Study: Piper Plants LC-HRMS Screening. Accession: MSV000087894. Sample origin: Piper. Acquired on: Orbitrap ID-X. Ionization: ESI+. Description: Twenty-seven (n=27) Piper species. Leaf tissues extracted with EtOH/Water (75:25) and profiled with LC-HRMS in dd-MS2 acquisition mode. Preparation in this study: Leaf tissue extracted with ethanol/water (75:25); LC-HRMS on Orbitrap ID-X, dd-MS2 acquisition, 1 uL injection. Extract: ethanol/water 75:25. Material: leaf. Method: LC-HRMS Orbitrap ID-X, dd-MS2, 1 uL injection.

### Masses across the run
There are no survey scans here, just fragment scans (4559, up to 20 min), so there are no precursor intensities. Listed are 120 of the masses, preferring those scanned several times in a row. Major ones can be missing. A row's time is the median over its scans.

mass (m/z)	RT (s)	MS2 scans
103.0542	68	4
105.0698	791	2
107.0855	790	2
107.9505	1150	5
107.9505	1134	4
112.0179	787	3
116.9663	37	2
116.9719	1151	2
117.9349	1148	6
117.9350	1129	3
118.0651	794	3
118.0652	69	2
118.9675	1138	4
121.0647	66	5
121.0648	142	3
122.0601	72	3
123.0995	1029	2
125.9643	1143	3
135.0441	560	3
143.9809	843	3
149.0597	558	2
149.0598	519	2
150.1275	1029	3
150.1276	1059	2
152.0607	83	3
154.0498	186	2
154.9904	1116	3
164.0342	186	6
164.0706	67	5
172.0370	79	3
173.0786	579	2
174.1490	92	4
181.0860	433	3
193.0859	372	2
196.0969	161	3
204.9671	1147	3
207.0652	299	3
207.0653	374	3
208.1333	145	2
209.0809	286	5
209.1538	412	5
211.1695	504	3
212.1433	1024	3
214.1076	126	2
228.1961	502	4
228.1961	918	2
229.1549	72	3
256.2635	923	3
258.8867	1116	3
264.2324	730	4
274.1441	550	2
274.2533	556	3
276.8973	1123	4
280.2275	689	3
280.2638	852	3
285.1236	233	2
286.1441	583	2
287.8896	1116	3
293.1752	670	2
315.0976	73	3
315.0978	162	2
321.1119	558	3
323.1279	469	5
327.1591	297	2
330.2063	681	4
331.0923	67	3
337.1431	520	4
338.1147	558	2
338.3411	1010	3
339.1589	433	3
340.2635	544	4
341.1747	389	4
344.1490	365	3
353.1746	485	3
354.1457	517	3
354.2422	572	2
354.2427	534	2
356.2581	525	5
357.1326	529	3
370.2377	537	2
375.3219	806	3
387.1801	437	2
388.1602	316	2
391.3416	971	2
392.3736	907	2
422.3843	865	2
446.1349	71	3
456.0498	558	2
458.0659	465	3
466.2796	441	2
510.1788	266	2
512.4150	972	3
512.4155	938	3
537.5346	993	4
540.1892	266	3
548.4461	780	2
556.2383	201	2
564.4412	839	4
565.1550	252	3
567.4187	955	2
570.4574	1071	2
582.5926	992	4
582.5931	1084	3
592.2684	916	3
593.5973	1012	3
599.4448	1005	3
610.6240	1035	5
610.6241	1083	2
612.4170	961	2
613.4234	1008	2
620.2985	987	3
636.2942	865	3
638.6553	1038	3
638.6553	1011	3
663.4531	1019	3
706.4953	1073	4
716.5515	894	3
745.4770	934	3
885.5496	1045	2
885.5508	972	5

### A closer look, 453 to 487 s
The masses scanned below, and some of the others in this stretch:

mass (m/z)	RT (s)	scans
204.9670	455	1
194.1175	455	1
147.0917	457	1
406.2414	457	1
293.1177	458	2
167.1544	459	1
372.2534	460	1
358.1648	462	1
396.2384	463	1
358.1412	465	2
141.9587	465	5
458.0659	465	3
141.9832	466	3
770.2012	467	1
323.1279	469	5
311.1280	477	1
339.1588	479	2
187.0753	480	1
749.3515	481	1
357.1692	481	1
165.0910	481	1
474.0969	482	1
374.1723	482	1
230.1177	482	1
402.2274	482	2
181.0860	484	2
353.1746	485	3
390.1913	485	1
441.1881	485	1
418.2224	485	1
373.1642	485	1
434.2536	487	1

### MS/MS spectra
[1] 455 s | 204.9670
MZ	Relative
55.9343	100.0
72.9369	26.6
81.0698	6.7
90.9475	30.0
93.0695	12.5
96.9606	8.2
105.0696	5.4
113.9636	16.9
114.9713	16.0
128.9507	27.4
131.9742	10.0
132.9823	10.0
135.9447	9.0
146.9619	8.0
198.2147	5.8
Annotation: Reads as inorganic or metal-containing ion. (p = 0.80)

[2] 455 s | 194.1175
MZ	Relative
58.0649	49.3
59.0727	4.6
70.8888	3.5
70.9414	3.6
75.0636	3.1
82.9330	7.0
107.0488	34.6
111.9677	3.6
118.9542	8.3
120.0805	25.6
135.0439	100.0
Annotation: Tentatively (4-carboxyphenyl)methyl-trimethylazanium, C[N+](C)(C)Cc1ccc(C(=O)O)cc1 or a related isomer (C11H16NO2, [M]+). (p = 0.52).
Structure candidates for C11H16NO2 [M]+, most likely first: (4-carboxyphenyl)methyl-trimethylazanium, C[N+](C)(C)Cc1ccc(C(=O)O)cc1, p=47% | (3-carboxyphenyl)methyl-trimethylazanium, C[N+](C)(C)Cc1cccc(C(=O)O)c1, p=6% | something else, p=47%
Fragment ions: 58.0649 C3H8N+ | 107.0488 C7H7O+ | 120.0805 C8H10N+ | 135.0439 C8H7O2+

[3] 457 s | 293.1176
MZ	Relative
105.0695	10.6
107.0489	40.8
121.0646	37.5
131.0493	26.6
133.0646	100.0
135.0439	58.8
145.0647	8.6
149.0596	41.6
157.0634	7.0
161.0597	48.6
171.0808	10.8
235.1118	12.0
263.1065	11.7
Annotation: Composition C19H17O3+; not identified further. (p = 0.99).
Fragment ions: 105.0695 C8H9+ | 107.0489 C7H7O+ | 121.0646 C8H9O+ | 131.0493 C9H7O+ | 133.0646 C9H9O+ | 135.0439 C8H7O2+ | 145.0647 C10H9O+ | 149.0596 C9H9O2+ | 161.0597 C10H9O2+ | 171.0808 C12H11O+ | 235.1118 C17H15O+ | 263.1065 C18H15O2+

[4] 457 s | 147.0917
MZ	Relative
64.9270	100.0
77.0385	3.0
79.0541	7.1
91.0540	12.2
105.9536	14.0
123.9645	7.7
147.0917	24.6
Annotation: Ion formula probably C9H11N2+. The call may need more than this one scan. Some main peaks are unassigned, so the spectrum may be mixed.

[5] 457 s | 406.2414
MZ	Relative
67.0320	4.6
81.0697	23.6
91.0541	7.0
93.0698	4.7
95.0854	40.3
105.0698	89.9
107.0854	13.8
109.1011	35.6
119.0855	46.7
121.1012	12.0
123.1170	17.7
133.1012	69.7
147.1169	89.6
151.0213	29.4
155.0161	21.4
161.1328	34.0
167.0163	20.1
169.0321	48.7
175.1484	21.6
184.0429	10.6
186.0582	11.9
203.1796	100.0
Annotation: Ion formula probably C23H36NO3S+. (p = 0.62).
Fragment ions: 81.0697 C6H9+ | 91.0541 C7H7+ | 93.0698 C7H9+ | 95.0854 C7H11+ | 105.0698 C8H9+ | 107.0854 C8H11+ | 109.1011 C8H13+ | 119.0855 C9H11+ | 121.1012 C9H13+ | 123.1170 C9H15+ | 133.1012 C10H13+ | 147.1169 C11H15+ | 151.0213 C8H7OS+ | 155.0161 C7H7O2S+ | 161.1328 C12H17+ | 167.0163 C8H7O2S+ | 169.0321 C8H9O2S+ | 175.1484 C13H19+ | 184.0429 C8H10NO2S+ | 186.0582 C8H12NO2S+ | 203.1796 C15H23+

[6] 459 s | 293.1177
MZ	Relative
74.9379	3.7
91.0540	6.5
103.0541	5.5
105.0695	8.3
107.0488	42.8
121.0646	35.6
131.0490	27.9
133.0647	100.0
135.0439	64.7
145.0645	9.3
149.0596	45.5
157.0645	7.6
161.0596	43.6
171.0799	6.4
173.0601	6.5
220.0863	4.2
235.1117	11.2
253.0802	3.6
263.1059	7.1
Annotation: Composition C19H17O3+; not identified further. (p = 0.99).
Fragment ions: 91.0540 C7H7+ | 103.0541 C8H7+ | 105.0695 C8H9+ | 107.0488 C7H7O+ | 121.0646 C8H9O+ | 131.0490 C9H7O+ | 133.0647 C9H9O+ | 135.0439 C8H7O2+ | 145.0645 C10H9O+ | 149.0596 C9H9O2+ | 157.0645 C11H9O+ | 161.0596 C10H9O2+ | 171.0799 C12H11O+ | 173.0601 C11H9O2+ | 235.1117 C17H15O+ | 263.1059 C18H15O2+

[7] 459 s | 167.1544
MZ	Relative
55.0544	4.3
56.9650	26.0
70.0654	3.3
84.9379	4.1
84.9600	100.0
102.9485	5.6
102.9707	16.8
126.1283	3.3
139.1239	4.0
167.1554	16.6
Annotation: Ion formula probably C10H19N2+. The call may need more than this one scan. Some main peaks are unassigned, so the spectrum may be mixed.

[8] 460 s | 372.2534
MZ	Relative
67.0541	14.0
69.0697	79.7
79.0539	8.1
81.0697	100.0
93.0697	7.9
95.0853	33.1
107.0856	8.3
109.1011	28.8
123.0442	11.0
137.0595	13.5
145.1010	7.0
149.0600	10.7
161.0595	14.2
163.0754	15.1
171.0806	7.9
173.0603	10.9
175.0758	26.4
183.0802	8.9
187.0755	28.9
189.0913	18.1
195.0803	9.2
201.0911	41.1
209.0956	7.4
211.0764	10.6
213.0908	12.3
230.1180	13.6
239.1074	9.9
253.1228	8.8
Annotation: Ion formula probably C23H34NO3+. (p = 0.81).
Fragment ions: 67.0541 C5H7+ | 69.0697 C5H9+ | 79.0539 C6H7+ | 81.0697 C6H9+ | 93.0697 C7H9+ | 95.0853 C7H11+ | 107.0856 C8H11+ | 109.1011 C8H13+ | 123.0442 C7H7O2+ | 137.0595 C8H9O2+ | 145.1010 C11H13+ | 149.0600 C9H9O2+ | 161.0595 C10H9O2+ | 163.0754 C10H11O2+ | 171.0806 C12H11O+ | 173.0603 C11H9O2+ | 175.0758 C11H11O2+ | 183.0802 C13H11O+ | 187.0755 C12H11O2+ | 189.0913 C12H13O2+ | 195.0803 C14H11O+ | 201.0911 C13H13O2+ | 213.0908 C14H13O2+ | 230.1180 C14H16NO2+

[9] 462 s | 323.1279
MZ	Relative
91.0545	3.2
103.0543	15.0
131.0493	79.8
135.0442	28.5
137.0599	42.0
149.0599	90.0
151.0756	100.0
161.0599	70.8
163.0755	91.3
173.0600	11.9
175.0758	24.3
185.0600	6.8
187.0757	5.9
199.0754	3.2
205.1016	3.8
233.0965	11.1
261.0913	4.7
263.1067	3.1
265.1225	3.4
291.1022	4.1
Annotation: Composition C20H19O4+; not identified further. (p = 1.00).
Fragment ions: 103.0543 C8H7+ | 131.0493 C9H7O+ | 135.0442 C8H7O2+ | 137.0599 C8H9O2+ | 149.0599 C9H9O2+ | 151.0756 C9H11O2+ | 161.0599 C10H9O2+ | 163.0755 C10H11O2+ | 173.0600 C11H9O2+ | 175.0758 C11H11O2+ | 185.0600 C12H9O2+ | 187.0757 C12H11O2+ | 233.0965 C17H13O+ | 261.0913 C18H13O2+ | 291.1022 C19H15O3+

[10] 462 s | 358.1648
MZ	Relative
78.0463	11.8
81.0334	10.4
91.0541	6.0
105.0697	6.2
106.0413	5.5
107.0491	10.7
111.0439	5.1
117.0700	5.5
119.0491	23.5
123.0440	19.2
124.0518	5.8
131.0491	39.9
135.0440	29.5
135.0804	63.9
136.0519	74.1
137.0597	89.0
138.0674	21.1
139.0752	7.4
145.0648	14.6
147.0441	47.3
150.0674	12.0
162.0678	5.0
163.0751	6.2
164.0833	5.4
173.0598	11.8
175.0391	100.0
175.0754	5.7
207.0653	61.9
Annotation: Composition C20H24NO5+; not identified further. (p = 1.00).
Fragment ions: 78.0463 C6H6+• | 81.0334 C5H5O+ | 91.0541 C7H7+ | 105.0697 C8H9+ | 107.0491 C7H7O+ | 111.0439 C6H7O2+ | 117.0700 C9H9+ | 119.0491 C8H7O+ | 123.0440 C7H7O2+ | 131.0491 C9H7O+ | 135.0440 C8H7O2+ | 135.0804 C9H11O+ | 136.0519 C8H8O2+• | 137.0597 C8H9O2+ | 138.0674 C8H10O2+• | 139.0752 C8H11O2+ | 145.0648 C10H9O+ | 147.0441 C9H7O2+ | 150.0674 C9H10O2+• | 163.0751 C10H11O2+ | 173.0598 C11H9O2+ | 175.0391 C10H7O3+ | 175.0754 C11H11O2+ | 207.0653 C11H11O4+

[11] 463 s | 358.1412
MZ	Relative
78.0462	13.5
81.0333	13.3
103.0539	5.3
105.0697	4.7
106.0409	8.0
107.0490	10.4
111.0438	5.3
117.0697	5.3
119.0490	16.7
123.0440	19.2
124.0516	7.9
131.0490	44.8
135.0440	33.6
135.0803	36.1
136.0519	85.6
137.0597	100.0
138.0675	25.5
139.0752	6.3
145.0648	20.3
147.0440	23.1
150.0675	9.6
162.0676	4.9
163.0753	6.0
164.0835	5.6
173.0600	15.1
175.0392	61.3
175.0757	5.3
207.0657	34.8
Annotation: Formula candidates: C16H25NO6P+, score 0.72. If C16H25NO6P+: fragment formulas: 175.0757 C11H11O2+, 175.0392 C10H7O3+, 173.0600 C11H9O2+, 163.0753 C10H11O2+, 147.0440 C9H7O2+, 145.0648 C10H9O+, 139.0752 C8H11O2+, 137.0597 C8H9O2+, 135.0803 C9H11O+, 135.0440 C8H7O2+, 131.0490 C9H7O+, 123.0440 C7H7O2+, 119.0490 C8H7O+, 117.0697 C9H9+, 111.0438 C6H7O2+, 107.0490 C7H7O+, 105.0697 C8H9+, 103.0539 C8H7+, 81.0333 C5H5O+.

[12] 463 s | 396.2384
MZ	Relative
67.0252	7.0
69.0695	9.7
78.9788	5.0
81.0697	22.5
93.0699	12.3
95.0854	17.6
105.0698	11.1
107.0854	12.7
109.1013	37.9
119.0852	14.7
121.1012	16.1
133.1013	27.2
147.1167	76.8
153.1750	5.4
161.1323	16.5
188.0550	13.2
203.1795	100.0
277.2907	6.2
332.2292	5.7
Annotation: Ion formula probably C21H34NO6+. (p = 0.81).
Fragment ions: 69.0695 C5H9+ | 81.0697 C6H9+ | 93.0699 C7H9+ | 95.0854 C7H11+ | 105.0698 C8H9+ | 107.0854 C8H11+ | 109.1013 C8H13+ | 119.0852 C9H11+ | 121.1012 C9H13+ | 133.1013 C10H13+ | 147.1167 C11H15+ | 161.1323 C12H17+ | 188.0550 C7H10NO5+ | 203.1795 C15H23+

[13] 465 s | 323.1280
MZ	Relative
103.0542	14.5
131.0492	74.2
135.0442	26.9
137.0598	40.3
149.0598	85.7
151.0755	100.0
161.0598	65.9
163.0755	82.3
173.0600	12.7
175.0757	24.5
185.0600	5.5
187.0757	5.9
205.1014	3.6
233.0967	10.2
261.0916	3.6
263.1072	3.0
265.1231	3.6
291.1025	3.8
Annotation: Composition C20H19O4+; not identified further. (p = 1.00).
Fragment ions: 103.0542 C8H7+ | 131.0492 C9H7O+ | 135.0442 C8H7O2+ | 137.0598 C8H9O2+ | 149.0598 C9H9O2+ | 151.0755 C9H11O2+ | 161.0598 C10H9O2+ | 163.0755 C10H11O2+ | 173.0600 C11H9O2+ | 175.0757 C11H11O2+ | 185.0600 C12H9O2+ | 187.0757 C12H11O2+

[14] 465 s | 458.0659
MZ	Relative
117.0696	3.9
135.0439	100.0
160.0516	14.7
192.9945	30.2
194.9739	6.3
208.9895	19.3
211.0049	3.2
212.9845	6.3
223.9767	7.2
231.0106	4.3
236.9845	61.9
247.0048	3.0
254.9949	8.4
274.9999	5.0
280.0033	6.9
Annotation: Formula candidates: C20H16N3O8S+, score 0.24.

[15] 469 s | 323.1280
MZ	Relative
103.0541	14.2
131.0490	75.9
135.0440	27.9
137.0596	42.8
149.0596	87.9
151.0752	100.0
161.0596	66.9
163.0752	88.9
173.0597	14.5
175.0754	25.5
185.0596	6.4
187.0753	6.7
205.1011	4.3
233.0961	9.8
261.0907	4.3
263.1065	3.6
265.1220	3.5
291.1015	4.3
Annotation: Composition C20H19O4+; not identified further. (p = 1.00).
Fragment ions: 103.0541 C8H7+ | 131.0490 C9H7O+ | 135.0440 C8H7O2+ | 137.0596 C8H9O2+ | 149.0596 C9H9O2+ | 151.0752 C9H11O2+ | 161.0596 C10H9O2+ | 163.0752 C10H11O2+ | 173.0597 C11H9O2+ | 175.0754 C11H11O2+ | 185.0596 C12H9O2+ | 187.0753 C12H11O2+ | 205.1011 C16H13+ | 233.0961 C17H13O+ | 261.0907 C18H13O2+ | 291.1015 C19H15O3+

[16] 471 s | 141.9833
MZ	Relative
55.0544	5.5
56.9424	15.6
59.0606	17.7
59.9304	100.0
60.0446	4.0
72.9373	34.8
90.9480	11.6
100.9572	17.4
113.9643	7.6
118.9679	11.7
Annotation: Reads as inorganic or metal-containing ion. (p = 0.80)

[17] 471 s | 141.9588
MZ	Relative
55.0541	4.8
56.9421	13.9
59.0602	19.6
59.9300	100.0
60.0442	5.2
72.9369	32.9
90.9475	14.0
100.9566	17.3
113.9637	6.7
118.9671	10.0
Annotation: Reads as inorganic or metal-containing ion. (p = 0.80)

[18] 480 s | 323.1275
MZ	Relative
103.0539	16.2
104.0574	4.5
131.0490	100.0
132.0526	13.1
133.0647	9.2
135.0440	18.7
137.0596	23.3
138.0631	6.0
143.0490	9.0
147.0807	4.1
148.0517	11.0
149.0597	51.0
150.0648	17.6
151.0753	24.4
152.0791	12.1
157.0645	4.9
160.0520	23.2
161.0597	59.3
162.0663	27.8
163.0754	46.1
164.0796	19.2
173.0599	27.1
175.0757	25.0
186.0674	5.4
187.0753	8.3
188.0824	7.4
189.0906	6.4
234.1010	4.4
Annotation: Composition C20H19O4+; not identified further. (p = 1.00).
Fragment ions: 103.0539 C8H7+ | 131.0490 C9H7O+ | 133.0647 C9H9O+ | 135.0440 C8H7O2+ | 137.0596 C8H9O2+ | 143.0490 C10H7O+ | 147.0807 C10H11O+ | 148.0517 C9H8O2+• | 149.0597 C9H9O2+ | 151.0753 C9H11O2+ | 157.0645 C11H9O+ | 160.0520 C10H8O2+• | 161.0597 C10H9O2+ | 162.0663 C10H10O2+• | 163.0754 C10H11O2+ | 173.0599 C11H9O2+ | 175.0757 C11H11O2+ | 187.0753 C12H11O2+ | 189.0906 C12H13O2+

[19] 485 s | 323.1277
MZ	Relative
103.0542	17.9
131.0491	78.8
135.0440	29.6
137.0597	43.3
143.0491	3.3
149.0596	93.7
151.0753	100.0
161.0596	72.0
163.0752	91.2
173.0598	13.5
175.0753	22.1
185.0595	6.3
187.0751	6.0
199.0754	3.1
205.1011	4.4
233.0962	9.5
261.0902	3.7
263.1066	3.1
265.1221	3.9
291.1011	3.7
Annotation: Composition C20H19O4+; not identified further. (p = 1.00).
Fragment ions: 103.0542 C8H7+ | 131.0491 C9H7O+ | 135.0440 C8H7O2+ | 137.0597 C8H9O2+ | 149.0596 C9H9O2+ | 151.0753 C9H11O2+ | 161.0596 C10H9O2+ | 163.0752 C10H11O2+ | 173.0598 C11H9O2+ | 175.0753 C11H11O2+ | 185.0595 C12H9O2+ | 187.0751 C12H11O2+ | 205.1011 C16H13+ | 233.0962 C17H13O+

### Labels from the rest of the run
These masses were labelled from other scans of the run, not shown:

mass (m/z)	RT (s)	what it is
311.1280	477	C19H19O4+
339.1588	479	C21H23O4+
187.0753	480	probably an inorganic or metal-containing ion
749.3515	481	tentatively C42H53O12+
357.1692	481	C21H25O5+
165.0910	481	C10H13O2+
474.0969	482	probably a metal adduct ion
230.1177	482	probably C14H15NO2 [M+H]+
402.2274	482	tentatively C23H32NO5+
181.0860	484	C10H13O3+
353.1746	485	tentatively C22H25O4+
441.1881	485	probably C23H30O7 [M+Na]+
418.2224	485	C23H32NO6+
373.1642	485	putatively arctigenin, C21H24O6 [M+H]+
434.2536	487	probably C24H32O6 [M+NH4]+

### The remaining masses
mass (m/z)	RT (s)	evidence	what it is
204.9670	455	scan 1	probably an inorganic or metal-containing ion
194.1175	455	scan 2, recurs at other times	tentatively (4-carboxyphenyl)methyl-trimethylazanium or an isomer, C11H16NO2 [M]+, usually a lab contaminant (perhaps background, or a peak's tail)
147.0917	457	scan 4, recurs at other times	tentatively C9H11N2+ (the spectrum may be mixed) (perhaps background, or a peak's tail)
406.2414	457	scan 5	tentatively C23H36NO3S+
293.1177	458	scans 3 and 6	C19H17O3+
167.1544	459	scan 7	tentatively C10H19N2+ (the spectrum may be mixed)
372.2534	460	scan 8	tentatively C23H34NO3+
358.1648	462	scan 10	C20H24NO5+
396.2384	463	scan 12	tentatively C21H34NO6+
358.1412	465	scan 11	unassigned
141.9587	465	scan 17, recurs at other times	probably an inorganic or metal-containing ion (perhaps background, or a peak's tail)
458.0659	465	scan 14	unassigned
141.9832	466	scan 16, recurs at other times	probably an inorganic or metal-containing ion (perhaps background, or a peak's tail)
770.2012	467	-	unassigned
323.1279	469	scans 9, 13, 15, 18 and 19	C20H19O4+
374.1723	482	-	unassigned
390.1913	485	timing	probably [M+NH4]+ of the molecule that gives 373.1642 (putatively arctigenin)

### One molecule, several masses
- At 485 s, 2 masses probably come from one molecule, putatively arctigenin (C21H24O6): 373.1642 [M+H]+ and 390.1913 [M+NH4]+.